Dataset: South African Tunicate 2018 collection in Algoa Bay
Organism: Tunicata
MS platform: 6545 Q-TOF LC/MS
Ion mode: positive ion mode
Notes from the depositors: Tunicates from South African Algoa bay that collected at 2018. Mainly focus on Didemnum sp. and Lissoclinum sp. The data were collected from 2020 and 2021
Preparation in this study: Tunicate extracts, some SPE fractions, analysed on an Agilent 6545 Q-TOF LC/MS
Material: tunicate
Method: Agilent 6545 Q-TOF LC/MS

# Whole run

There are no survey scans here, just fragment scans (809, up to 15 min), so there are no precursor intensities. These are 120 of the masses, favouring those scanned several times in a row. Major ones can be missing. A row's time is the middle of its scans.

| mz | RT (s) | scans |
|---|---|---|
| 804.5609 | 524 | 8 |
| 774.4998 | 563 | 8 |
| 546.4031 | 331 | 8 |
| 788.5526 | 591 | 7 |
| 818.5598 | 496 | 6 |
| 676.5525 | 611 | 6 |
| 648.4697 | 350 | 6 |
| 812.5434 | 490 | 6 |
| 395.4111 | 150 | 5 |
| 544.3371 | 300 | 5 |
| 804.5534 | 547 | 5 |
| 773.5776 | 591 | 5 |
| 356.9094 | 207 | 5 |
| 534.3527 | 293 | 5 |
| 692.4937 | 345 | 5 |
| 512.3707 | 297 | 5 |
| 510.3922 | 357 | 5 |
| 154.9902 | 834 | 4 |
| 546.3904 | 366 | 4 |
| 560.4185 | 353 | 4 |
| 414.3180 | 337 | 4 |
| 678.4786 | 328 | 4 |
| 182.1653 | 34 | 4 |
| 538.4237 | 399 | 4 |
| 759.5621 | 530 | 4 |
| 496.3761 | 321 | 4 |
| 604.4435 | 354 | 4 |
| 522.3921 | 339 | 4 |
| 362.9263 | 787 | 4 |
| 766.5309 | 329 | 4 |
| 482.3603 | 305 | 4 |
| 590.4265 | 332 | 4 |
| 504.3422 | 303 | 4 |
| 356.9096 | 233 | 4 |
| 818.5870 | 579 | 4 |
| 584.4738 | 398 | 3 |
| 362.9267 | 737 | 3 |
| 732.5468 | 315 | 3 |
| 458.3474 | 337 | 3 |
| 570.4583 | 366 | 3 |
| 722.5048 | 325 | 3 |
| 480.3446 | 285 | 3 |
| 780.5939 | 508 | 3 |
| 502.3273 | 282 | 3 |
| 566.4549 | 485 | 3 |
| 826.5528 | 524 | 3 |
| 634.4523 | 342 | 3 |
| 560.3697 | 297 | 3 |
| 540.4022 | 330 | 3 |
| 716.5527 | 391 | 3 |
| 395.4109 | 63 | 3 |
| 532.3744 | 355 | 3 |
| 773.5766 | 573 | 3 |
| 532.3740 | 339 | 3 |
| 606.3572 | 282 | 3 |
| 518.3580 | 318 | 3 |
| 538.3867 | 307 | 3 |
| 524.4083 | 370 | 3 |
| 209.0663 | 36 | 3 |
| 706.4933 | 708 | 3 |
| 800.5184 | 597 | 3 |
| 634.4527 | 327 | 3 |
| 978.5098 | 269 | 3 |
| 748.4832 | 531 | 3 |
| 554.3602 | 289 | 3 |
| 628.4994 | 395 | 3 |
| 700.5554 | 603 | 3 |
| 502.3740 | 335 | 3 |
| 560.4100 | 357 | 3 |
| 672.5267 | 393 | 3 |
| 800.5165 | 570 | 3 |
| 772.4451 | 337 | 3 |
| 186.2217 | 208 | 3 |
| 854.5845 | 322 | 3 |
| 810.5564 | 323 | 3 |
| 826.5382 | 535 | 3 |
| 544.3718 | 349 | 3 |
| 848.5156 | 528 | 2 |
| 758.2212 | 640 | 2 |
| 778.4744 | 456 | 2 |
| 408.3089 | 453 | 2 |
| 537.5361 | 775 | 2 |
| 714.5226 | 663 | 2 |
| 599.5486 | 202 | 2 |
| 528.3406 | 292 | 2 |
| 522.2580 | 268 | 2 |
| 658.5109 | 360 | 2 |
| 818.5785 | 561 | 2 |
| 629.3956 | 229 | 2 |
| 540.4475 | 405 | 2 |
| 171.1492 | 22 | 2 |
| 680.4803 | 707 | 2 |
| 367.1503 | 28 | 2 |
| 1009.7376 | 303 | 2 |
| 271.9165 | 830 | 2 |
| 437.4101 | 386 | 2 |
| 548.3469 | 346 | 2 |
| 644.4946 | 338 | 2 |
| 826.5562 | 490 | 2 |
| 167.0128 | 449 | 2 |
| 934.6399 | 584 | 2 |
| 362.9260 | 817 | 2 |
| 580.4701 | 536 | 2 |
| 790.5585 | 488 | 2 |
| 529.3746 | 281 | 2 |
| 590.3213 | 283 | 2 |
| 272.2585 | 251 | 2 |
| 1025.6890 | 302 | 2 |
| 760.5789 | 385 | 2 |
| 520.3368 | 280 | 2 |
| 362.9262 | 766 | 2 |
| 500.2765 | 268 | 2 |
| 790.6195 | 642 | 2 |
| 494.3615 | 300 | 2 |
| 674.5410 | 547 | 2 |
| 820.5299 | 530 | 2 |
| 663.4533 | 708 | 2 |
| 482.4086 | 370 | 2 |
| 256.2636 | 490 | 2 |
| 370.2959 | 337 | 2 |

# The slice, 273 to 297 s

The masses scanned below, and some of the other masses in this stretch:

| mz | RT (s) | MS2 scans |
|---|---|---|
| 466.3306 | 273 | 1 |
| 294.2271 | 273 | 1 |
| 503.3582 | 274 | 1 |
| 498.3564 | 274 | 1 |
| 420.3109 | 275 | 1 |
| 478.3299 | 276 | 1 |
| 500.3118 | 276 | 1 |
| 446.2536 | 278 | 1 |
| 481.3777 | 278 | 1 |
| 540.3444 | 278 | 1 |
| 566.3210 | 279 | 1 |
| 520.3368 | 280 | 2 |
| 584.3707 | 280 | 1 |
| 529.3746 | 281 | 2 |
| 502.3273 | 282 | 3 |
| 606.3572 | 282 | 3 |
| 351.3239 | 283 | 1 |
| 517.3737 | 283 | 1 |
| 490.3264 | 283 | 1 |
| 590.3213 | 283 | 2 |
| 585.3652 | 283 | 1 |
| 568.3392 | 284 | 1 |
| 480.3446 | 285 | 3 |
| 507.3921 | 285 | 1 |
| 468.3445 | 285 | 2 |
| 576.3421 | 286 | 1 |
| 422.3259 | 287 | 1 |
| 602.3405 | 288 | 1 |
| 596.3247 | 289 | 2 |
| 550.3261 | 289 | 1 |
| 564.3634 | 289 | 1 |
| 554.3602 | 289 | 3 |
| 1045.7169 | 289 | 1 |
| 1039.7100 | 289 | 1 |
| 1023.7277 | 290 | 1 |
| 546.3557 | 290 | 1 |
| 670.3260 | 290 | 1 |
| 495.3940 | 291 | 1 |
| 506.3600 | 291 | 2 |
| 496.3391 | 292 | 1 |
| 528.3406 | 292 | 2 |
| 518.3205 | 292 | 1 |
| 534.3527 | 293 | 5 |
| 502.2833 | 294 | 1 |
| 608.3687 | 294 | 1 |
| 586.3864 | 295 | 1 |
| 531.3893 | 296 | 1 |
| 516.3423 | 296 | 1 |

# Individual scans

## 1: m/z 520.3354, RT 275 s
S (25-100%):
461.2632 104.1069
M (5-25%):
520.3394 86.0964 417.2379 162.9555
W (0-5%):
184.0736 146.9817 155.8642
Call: Likely formula C24H52NO7P ([M+Na]+, ion C24H52NNaO7P+). Confidence 0.98. Class: Glycerophospholipids.
Annotated peaks:
86.0964 = C5H12N+
104.1069 = C5H14NO+
417.2379 = C19H39NaO6P+
461.2632 = C21H43NaO7P+ (loss of C3H9N)
520.3394 = C24H52NNaO7P+ (precursor)
Chance of each structure for C24H52NO7P [M+Na]+:
1-O-(1-hydroxyhexadecyl)-glycero-3-phosphocholine, CCCCCCCCCCCCCCCC(O)OCC(O)COP(=O)([O-])OCC[N+](C)(C)C, p=17%
CCCCCCCCCCCCCCCCOOCC(O)COP(=O)([O-])OCC[N+](C)(C)C, p=5%
not listed, p=78%

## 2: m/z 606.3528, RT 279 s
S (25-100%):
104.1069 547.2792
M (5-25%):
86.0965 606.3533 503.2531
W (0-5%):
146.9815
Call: A weak lead: LPC 23:5, C31H54NO7P, [M+Na]+. Confidence 0.53.
Annotated peaks:
86.0965 = C5H12N+
104.1069 = C5H14NO+
503.2531 = C26H41NaO6P+
547.2792 = C28H45NaO7P+ (loss of C3H9N)
606.3533 = C31H54NNaO7P+ (precursor)

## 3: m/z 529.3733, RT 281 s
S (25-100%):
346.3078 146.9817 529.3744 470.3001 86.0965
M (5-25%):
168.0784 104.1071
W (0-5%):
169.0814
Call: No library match. Formula: undetermined. Neutral losses: C3H9N to 470.3001. Fragments with one fitting formula: 104.1071 C5H14NO+, 86.0965 C5H12N+. Possible markers: 86.0965 (leucine or isoleucine immonium).

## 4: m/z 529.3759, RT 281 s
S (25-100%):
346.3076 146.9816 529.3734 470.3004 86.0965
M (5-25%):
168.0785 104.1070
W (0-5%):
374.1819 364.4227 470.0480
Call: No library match. Formula: undetermined. Neutral losses: C3H9N to 470.3004. Fragments with one fitting formula: 104.1070 C5H14NO+, 86.0965 C5H12N+. Possible markers: 104.1070 (choline), 86.0965 (leucine or isoleucine immonium).

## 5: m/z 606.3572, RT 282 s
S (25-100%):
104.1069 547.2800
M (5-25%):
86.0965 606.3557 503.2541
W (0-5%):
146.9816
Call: Probably LPC 23:5 or its isomer PC O-23:5, C31H54NO7P, as [M+Na]+. This scan alone may not settle the call. Confidence 0.72.
Annotated peaks:
86.0965 = C5H12N+
104.1069 = C5H14NO+
146.9816 = C2H5NaO4P+
503.2541 = C26H41NaO6P+
547.2800 = C28H45NaO7P+ (loss of C3H9N)
606.3557 = C31H54NNaO7P+ (precursor)

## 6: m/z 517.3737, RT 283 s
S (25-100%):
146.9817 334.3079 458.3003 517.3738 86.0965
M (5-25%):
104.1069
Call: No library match. Formula: undetermined. Neutral losses: C3H9N to 458.3003. Fragments with one fitting formula: 104.1069 C5H14NO+, 86.0965 C5H12N+. Possible markers: 86.0965 (leucine or isoleucine immonium).

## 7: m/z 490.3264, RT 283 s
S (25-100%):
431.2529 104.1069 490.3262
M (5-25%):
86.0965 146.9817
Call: Probably LPC O-15:0, C23H50NO6P, as [M+Na]+. Confidence 0.72.
Annotated peaks:
86.0965 = C5H12N+
104.1069 = C5H14NO+
146.9817 = C2H5NaO4P+
431.2529 = C20H41NaO6P+ (loss of C3H9N)
490.3262 = C23H50NNaO6P+ (precursor)

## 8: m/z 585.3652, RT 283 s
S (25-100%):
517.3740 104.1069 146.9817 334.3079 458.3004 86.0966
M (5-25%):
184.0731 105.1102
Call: Ion formula C30H54N2O7P+; adduct and structure open. Another ion of the same compound would help confirm this. Confidence 0.93.
Annotated peaks:
86.0966 = C5H12N+
104.1069 = C5H14NO+
458.3004 = C24H45NO5P+

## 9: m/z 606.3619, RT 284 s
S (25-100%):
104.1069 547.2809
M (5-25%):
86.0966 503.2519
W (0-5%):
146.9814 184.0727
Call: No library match. Tentative formulas, best first: C33H52NO9+ 0.13. Fragments with one fitting formula: 104.1069 C5H14NO+, 86.0966 C5H12N+. Possible markers: 104.1069 (choline).

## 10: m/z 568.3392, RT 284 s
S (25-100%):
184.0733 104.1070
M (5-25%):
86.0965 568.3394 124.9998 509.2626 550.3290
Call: C30H50NO7P, seen as [M+H]+: LPC 22:6. The chain is known only by its carbons and double bonds. Class: lysophosphatidylcholine.
Annotated peaks:
86.0965 = C5H12N+
104.1070 = C5H14NO+
124.9998 = C2H6O4P+
550.3290 = C30H49NO6P+ (loss of H2O)
568.3394 = C30H51NO7P+ (precursor)

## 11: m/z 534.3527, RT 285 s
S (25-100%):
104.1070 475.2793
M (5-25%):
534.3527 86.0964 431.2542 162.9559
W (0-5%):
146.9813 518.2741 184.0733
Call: Likely formula C25H54NO7P ([M+Na]+, ion C25H54NNaO7P+). Confidence 0.98. Class: Glycerophospholipids.
Annotated peaks:
86.0964 = C5H12N+
104.1070 = C5H14NO+
146.9813 = C2H5NaO4P+
431.2542 = C20H41NaO6P+
475.2793 = C22H45NaO7P+ (loss of C3H9N)
534.3527 = C25H54NNaO7P+ (precursor)

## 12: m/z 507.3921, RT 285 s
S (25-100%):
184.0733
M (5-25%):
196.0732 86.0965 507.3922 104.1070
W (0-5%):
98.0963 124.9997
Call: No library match. Formula: undetermined. Fragments with one fitting formula: 104.1070 C5H14NO+, 86.0965 C5H12N+.

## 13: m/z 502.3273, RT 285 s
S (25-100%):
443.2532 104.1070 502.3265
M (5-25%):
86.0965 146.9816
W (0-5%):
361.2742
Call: Likely formula C24H50NO6P ([M+Na]+, ion C24H50NNaO6P+). Confidence 0.99. Class: Glycerophospholipids.
Annotated peaks:
86.0965 = C5H12N+
104.1070 = C5H14NO+
146.9816 = C2H5NaO4P+
443.2532 = C21H41NaO6P+ (loss of C3H9N)
502.3265 = C24H50NNaO6P+ (precursor)

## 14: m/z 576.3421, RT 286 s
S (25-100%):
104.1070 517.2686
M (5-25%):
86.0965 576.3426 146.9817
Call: Tentative composition C30H52NNaO6P+. Confidence 0.78. Class: Glycerophospholipids. Another ion of the same compound would help confirm this.
Annotated peaks:
86.0965 = C5H12N+
104.1070 = C5H14NO+
146.9817 = C2H5NaO4P+
517.2686 = C27H43NaO6P+ (loss of C3H9N)
576.3426 = C30H52NNaO6P+ (precursor)

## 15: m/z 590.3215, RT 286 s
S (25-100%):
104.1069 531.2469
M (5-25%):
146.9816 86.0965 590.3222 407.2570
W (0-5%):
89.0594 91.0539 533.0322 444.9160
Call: Comes out with scan 10, and together they fit one molecule, C30H50NO7P, as [M+H]+ there and [M+Na]+ here. A weak lead: LPC 22:6, C30H50NO7P, [M+Na]+. Confidence 0.67.
Annotated peaks:
86.0965 = C5H12N+
104.1069 = C5H14NO+
146.9816 = C2H5NaO4P+
531.2469 = C27H41NaO7P+ (loss of C3H9N)
590.3222 = C30H50NNaO7P+ (precursor)

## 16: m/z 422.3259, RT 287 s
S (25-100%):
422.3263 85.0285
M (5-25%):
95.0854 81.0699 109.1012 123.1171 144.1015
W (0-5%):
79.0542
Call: Ion formula C25H44NO4+; adduct and structure open. Confidence 1.00. Class: Fatty Acyls.
Annotated peaks:
81.0699 = C6H9+
85.0285 = C4H5O2+
95.0854 = C7H11+
109.1012 = C8H13+
123.1171 = C9H15+
144.1015 = C7H14NO2+
422.3263 = C25H44NO4+ (precursor)

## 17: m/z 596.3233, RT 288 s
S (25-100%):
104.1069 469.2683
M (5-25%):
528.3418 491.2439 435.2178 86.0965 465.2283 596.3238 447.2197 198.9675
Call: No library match. Formula: undetermined. Fragments with one fitting formula: 104.1069 C5H14NO+, 86.0965 C5H12N+. Possible markers: 104.1069 (choline).

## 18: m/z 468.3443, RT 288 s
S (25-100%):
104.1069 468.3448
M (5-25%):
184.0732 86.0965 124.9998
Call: Comes out with scan 7, and the two masses fit one molecule, C23H50NO6P, as [M+Na]+ there and [M+H]+ here. Probably LPC O-15:0, C23H50NO6P, as [M+H]+. This scan alone may not settle the call. Confidence 0.79.
Annotated peaks:
86.0965 = C5H12N+
104.1069 = C5H14NO+
124.9998 = C2H6O4P+
468.3448 = C23H51NO6P+ (precursor)

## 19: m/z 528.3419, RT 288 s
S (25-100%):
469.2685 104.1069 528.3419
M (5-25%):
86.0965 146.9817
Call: Probably LPC O-18:2, C26H52NO6P, as [M+Na]+. Confidence 0.83.
Annotated peaks:
86.0965 = C5H12N+
104.1069 = C5H14NO+
146.9817 = C2H5NaO4P+
469.2685 = C23H43NaO6P+ (loss of C3H9N)
528.3419 = C26H52NNaO6P+ (precursor)

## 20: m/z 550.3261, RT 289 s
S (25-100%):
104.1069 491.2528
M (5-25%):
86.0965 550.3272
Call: Comes out with scan 10, and together they fit one molecule, C30H50NO7P, as [M+H]+ there and [M+H-H2O]+ here. Without that clue: Tentative composition C28H50NNaO6P+. Another ion of the same compound would help confirm this. Confidence 0.71.
Annotated peaks:
86.0965 = C5H12N+
104.1069 = C5H14NO+
491.2528 = C25H41NaO6P+ (loss of C3H9N)
550.3272 = C28H50NNaO6P+ (precursor)

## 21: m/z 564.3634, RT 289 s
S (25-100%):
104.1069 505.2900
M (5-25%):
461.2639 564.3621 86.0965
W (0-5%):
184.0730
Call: Tentative composition C26H56NNaO8P+. Confidence 0.50.
Annotated peaks:
86.0965 = C5H12N+
104.1069 = C5H14NO+
461.2639 = C21H43NaO7P+
505.2900 = C23H47NaO8P+ (loss of C3H9N)
564.3621 = C26H56NNaO8P+ (precursor)

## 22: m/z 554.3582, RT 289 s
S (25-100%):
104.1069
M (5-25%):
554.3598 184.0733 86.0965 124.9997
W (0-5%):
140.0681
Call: Tentative composition C30H53NO6P+. Confidence 0.79. Class: Glycerophospholipids.
Annotated peaks:
86.0965 = C5H12N+
104.1069 = C5H14NO+
124.9997 = C2H6O4P+
554.3598 = C30H53NO6P+ (precursor)

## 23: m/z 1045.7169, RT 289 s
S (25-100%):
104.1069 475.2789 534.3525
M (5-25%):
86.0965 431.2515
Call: Comes out with scan 11, and the two masses fit one molecule, C25H54NO7P, as [M+Na]+ there and [2M+Na]+ here. So this ion is probably C50H108N2NaO14P2+.
Annotated peaks:
86.0965 = C5H12N+
104.1069 = C5H14NO+

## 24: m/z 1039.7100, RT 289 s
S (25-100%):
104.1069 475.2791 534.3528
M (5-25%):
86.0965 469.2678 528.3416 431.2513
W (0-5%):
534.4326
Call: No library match. Formula: undetermined. Fragments with one fitting formula: 104.1069 C5H14NO+, 86.0965 C5H12N+. Possible markers: 104.1069 (choline).

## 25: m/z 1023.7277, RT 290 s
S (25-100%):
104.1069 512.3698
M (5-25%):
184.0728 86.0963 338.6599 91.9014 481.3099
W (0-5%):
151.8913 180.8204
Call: Comes out with scan 11, and the two masses fit one molecule, C25H54NO7P, as [M+Na]+ there and [2M+H]+ here. The ion is then C50H109N2O14P2+.
Annotated peaks:
86.0963 = C5H12N+
104.1069 = C5H14NO+

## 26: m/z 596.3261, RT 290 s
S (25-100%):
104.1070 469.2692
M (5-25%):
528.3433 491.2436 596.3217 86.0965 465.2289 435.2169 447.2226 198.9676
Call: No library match. Formula: undetermined. Fragments with one fitting formula: 104.1070 C5H14NO+, 86.0965 C5H12N+. Possible markers: 104.1070 (choline).

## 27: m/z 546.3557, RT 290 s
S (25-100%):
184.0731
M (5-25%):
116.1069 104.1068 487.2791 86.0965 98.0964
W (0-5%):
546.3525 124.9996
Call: A weak lead: LPC 20:3, C28H52NO7P, [M+H]+. Confidence 0.69.
Annotated peaks:
86.0965 = C5H12N+
98.0964 = C6H12N+
104.1068 = C5H14NO+
116.1069 = C6H14NO+
124.9996 = C2H6O4P+
487.2791 = C25H44O7P+ (loss of C3H9N)
546.3525 = C28H53NO7P+ (precursor)

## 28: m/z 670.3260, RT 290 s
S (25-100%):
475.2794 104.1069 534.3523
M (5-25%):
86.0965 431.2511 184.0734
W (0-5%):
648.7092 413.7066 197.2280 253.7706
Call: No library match. Formula: undetermined. Fragments with one fitting formula: 104.1069 C5H14NO+, 86.0965 C5H12N+. Possible markers: 104.1069 (choline).

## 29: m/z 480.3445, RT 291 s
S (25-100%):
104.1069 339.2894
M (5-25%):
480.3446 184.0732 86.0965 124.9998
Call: Elutes with scan 13, and the two masses fit one molecule, C24H50NO6P, as [M+Na]+ there and [M+H]+ here. That would make the ion C24H51NO6P+.
Annotated peaks:
86.0965 = C5H12N+
104.1069 = C5H14NO+
124.9998 = C2H6O4P+
339.2894 = C21H39O3+
480.3446 = C24H51NO6P+ (precursor)

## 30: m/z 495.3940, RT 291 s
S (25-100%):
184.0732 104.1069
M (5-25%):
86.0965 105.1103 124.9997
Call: Tentative composition C25H56N2O5P+. Confidence 0.68.
Annotated peaks:
86.0965 = C5H12N+
104.1069 = C5H14NO+
124.9997 = C2H6O4P+

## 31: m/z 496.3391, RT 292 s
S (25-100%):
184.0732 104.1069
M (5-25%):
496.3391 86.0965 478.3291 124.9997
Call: LPC 16:0, C24H50NO7P, [M+H]+; lysophosphatidylcholine by its class-specific fragments.
Annotated peaks:
86.0965 = C5H12N+
104.1069 = C5H14NO+
124.9997 = C2H6O4P+
478.3291 = C24H49NO6P+ (loss of H2O)
496.3391 = C24H51NO7P+ (precursor)

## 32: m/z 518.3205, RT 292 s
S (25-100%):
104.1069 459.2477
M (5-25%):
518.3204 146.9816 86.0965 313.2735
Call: Appears at about the same time as scan 31, and together they fit one molecule, C24H50NO7P, as [M+H]+ there and [M+Na]+ here. [M+Na]+ of LPC 16:0, C24H50NO7P; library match, given at the level the spectrum supports. The spectrum gives chain length, not branching or attachment site.
Annotated peaks:
86.0965 = C5H12N+
104.1069 = C5H14NO+
146.9816 = C2H5NaO4P+
313.2735 = C19H37O3+
459.2477 = C21H41NaO7P+ (loss of C3H9N)
518.3204 = C24H50NNaO7P+ (precursor)

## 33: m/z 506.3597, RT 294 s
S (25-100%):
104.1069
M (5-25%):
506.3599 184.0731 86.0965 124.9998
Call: Appears at about the same time as scan 19, and the two masses fit one molecule, C26H52NO6P, as [M+Na]+ there and [M+H]+ here. Probably LPC O-18:2, C26H52NO6P, as [M+H]+. Confidence 0.78.
Annotated peaks:
86.0965 = C5H12N+
104.1069 = C5H14NO+
124.9998 = C2H6O4P+
506.3599 = C26H53NO6P+ (precursor)

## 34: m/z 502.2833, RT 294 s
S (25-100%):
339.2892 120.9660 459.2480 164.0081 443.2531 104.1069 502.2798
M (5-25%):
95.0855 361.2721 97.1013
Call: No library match. Formula: undetermined. Fragments with one fitting formula: 104.1069 C5H14NO+, 97.1013 C7H13+, 95.0855 C7H11+. Possible markers: 104.1069 (choline).

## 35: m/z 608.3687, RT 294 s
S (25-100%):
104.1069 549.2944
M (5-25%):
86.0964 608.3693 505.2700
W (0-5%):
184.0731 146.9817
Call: A weak lead: LPC 23:4, C31H56NO7P, [M+Na]+. Another ion of the same compound would help confirm this. Confidence 0.55.
Annotated peaks:
86.0964 = C5H12N+
104.1069 = C5H14NO+
505.2700 = C26H43NaO6P+
549.2944 = C28H47NaO7P+ (loss of C3H9N)
608.3693 = C31H56NNaO7P+ (precursor)

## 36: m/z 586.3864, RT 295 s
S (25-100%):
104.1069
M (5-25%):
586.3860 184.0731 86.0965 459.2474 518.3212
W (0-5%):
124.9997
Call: Comes out with scan 35, and together they fit one molecule, C31H56NO7P, as [M+Na]+ there and [M+H]+ here. A weak lead: LPC 23:4, C31H56NO7P, [M+H]+. Confidence 0.58.
Annotated peaks:
86.0965 = C5H12N+
104.1069 = C5H14NO+
124.9997 = C2H6O4P+
459.2474 = C23H40O7P+
518.3212 = C26H49NO7P+ (loss of C5H8)
586.3860 = C31H57NO7P+ (precursor)

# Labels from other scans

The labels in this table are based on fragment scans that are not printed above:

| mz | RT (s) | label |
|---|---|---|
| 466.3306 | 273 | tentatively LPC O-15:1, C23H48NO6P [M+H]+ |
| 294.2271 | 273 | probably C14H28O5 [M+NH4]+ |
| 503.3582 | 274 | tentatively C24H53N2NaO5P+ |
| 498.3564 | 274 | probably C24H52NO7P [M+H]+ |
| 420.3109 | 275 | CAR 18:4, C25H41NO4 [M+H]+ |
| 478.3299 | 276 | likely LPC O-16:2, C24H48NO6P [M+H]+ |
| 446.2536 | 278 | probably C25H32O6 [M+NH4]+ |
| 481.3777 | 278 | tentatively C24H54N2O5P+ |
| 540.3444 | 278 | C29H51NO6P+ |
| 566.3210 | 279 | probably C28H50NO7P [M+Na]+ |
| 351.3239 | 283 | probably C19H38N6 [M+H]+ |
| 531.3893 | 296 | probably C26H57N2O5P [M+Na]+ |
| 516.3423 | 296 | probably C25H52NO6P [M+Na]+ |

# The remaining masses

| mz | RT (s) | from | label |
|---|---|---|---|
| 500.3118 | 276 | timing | probably [M+Na]+ of the molecule that gives 478.3299 (likely LPC O-16:2) |
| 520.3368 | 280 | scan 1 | probably C24H52NO7P [M+Na]+ |
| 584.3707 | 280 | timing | probably [M+H]+ of the molecule that gives 606.3572 (likely LPC 23:5 or its isomer PC O-23:5) |
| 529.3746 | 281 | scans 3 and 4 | no label |
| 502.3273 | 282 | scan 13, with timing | probably [M+Na]+ of the molecule that gives 480.3446 (C24H50NO6P) |
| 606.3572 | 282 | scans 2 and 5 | likely LPC 23:5 or its isomer PC O-23:5, C31H54NO7P [M+Na]+ |
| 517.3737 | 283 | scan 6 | no label |
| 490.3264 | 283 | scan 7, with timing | probably [M+Na]+ of the molecule that gives 468.3445 (likely LPC O-15:0) |
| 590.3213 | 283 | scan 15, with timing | probably [M+Na]+ of the molecule that gives 568.3392 (putatively LPC 22:6) |
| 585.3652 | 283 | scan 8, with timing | probably [M+NH4]+ of the molecule that gives 568.3392 (putatively LPC 22:6) |
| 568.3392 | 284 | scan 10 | putatively LPC 22:6, C30H50NO7P [M+H]+ |
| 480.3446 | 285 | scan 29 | probably C24H50NO6P [M+H]+ |
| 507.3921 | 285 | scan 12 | no label |
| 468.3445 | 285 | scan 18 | likely LPC O-15:0, C23H50NO6P [M+H]+ |
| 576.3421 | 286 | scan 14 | tentatively C30H52NNaO6P+ |
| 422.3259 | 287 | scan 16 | C25H44NO4+ |
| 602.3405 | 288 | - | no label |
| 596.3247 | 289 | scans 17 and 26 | no label |
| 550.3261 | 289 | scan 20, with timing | tentatively C28H50NNaO6P+, though it may just be [M+2Na-H]+ of the molecule that gives 506.3600 (likely LPC O-18:2) |
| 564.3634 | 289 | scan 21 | tentatively C26H56NNaO8P+ |
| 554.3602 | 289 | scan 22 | tentatively C30H53NO6P+ |
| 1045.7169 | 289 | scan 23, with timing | probably [2M+Na]+ of the molecule that gives 534.3527 (C25H54NO7P) |
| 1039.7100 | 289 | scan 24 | no label |
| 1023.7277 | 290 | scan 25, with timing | probably [2M+H]+ of the molecule that gives 534.3527 (C25H54NO7P) |
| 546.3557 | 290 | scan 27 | tentatively LPC 20:3, C28H52NO7P [M+H]+ |
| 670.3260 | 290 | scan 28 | no label |
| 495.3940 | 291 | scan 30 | tentatively C25H56N2O5P+ |
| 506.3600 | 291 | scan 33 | likely LPC O-18:2, C26H52NO6P [M+H]+ |
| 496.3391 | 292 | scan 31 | LPC 16:0, C24H50NO7P [M+H]+ |
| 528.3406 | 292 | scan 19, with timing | probably [M+Na]+ of the molecule that gives 506.3600 (likely LPC O-18:2) |
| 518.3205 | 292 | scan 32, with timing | probably [M+Na]+ of the molecule that gives 496.3391 (LPC 16:0) |
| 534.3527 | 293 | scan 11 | probably C25H54NO7P [M+Na]+ |
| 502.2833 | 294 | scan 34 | no label |
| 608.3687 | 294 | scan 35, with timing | probably [M+Na]+ of the molecule that gives 586.3864 (tentatively LPC 23:4) |
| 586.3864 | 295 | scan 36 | tentatively LPC 23:4, C31H56NO7P [M+H]+ |

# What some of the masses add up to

- At 276 s, 2 masses probably come from one molecule, likely LPC O-16:2 (C24H48NO6P): 478.3299 [M+H]+ and 500.3118 [M+Na]+.
- At 282 s, 2 masses probably come from one molecule, likely LPC 23:5 or its isomer PC O-23:5 (C31H54NO7P): 606.3572 [M+Na]+ and 584.3707 [M+H]+.
- At 284 s, 3 masses probably come from one molecule, putatively LPC 22:6 (C30H50NO7P): 568.3392 [M+H]+, 590.3213 [M+Na]+ and 585.3652 [M+NH4]+.
- At 285 s, 2 masses probably come from one molecule, C24H50NO6P: 480.3446 [M+H]+ and 502.3273 [M+Na]+.
- At 285 s, 2 masses probably come from one molecule, likely LPC O-15:0 (C23H50NO6P): 468.3445 [M+H]+ and 490.3264 [M+Na]+.
- At 291 s, 2 masses probably come from one molecule, likely LPC O-18:2 (C26H52NO6P): 506.3600 [M+H]+ and 528.3406 [M+Na]+.
- At 292 s, 2 masses probably come from one molecule, LPC 16:0 (C24H50NO7P): 496.3391 [M+H]+ and 518.3205 [M+Na]+.
- At 293 s, 3 masses probably come from one molecule, C25H54NO7P: 534.3527 [M+Na]+, 1023.7277 [2M+H]+ and 1045.7169 [2M+Na]+.
- At 295 s, 2 masses probably come from one molecule, tentatively LPC 23:4 (C31H56NO7P): 586.3864 [M+H]+ and 608.3687 [M+Na]+.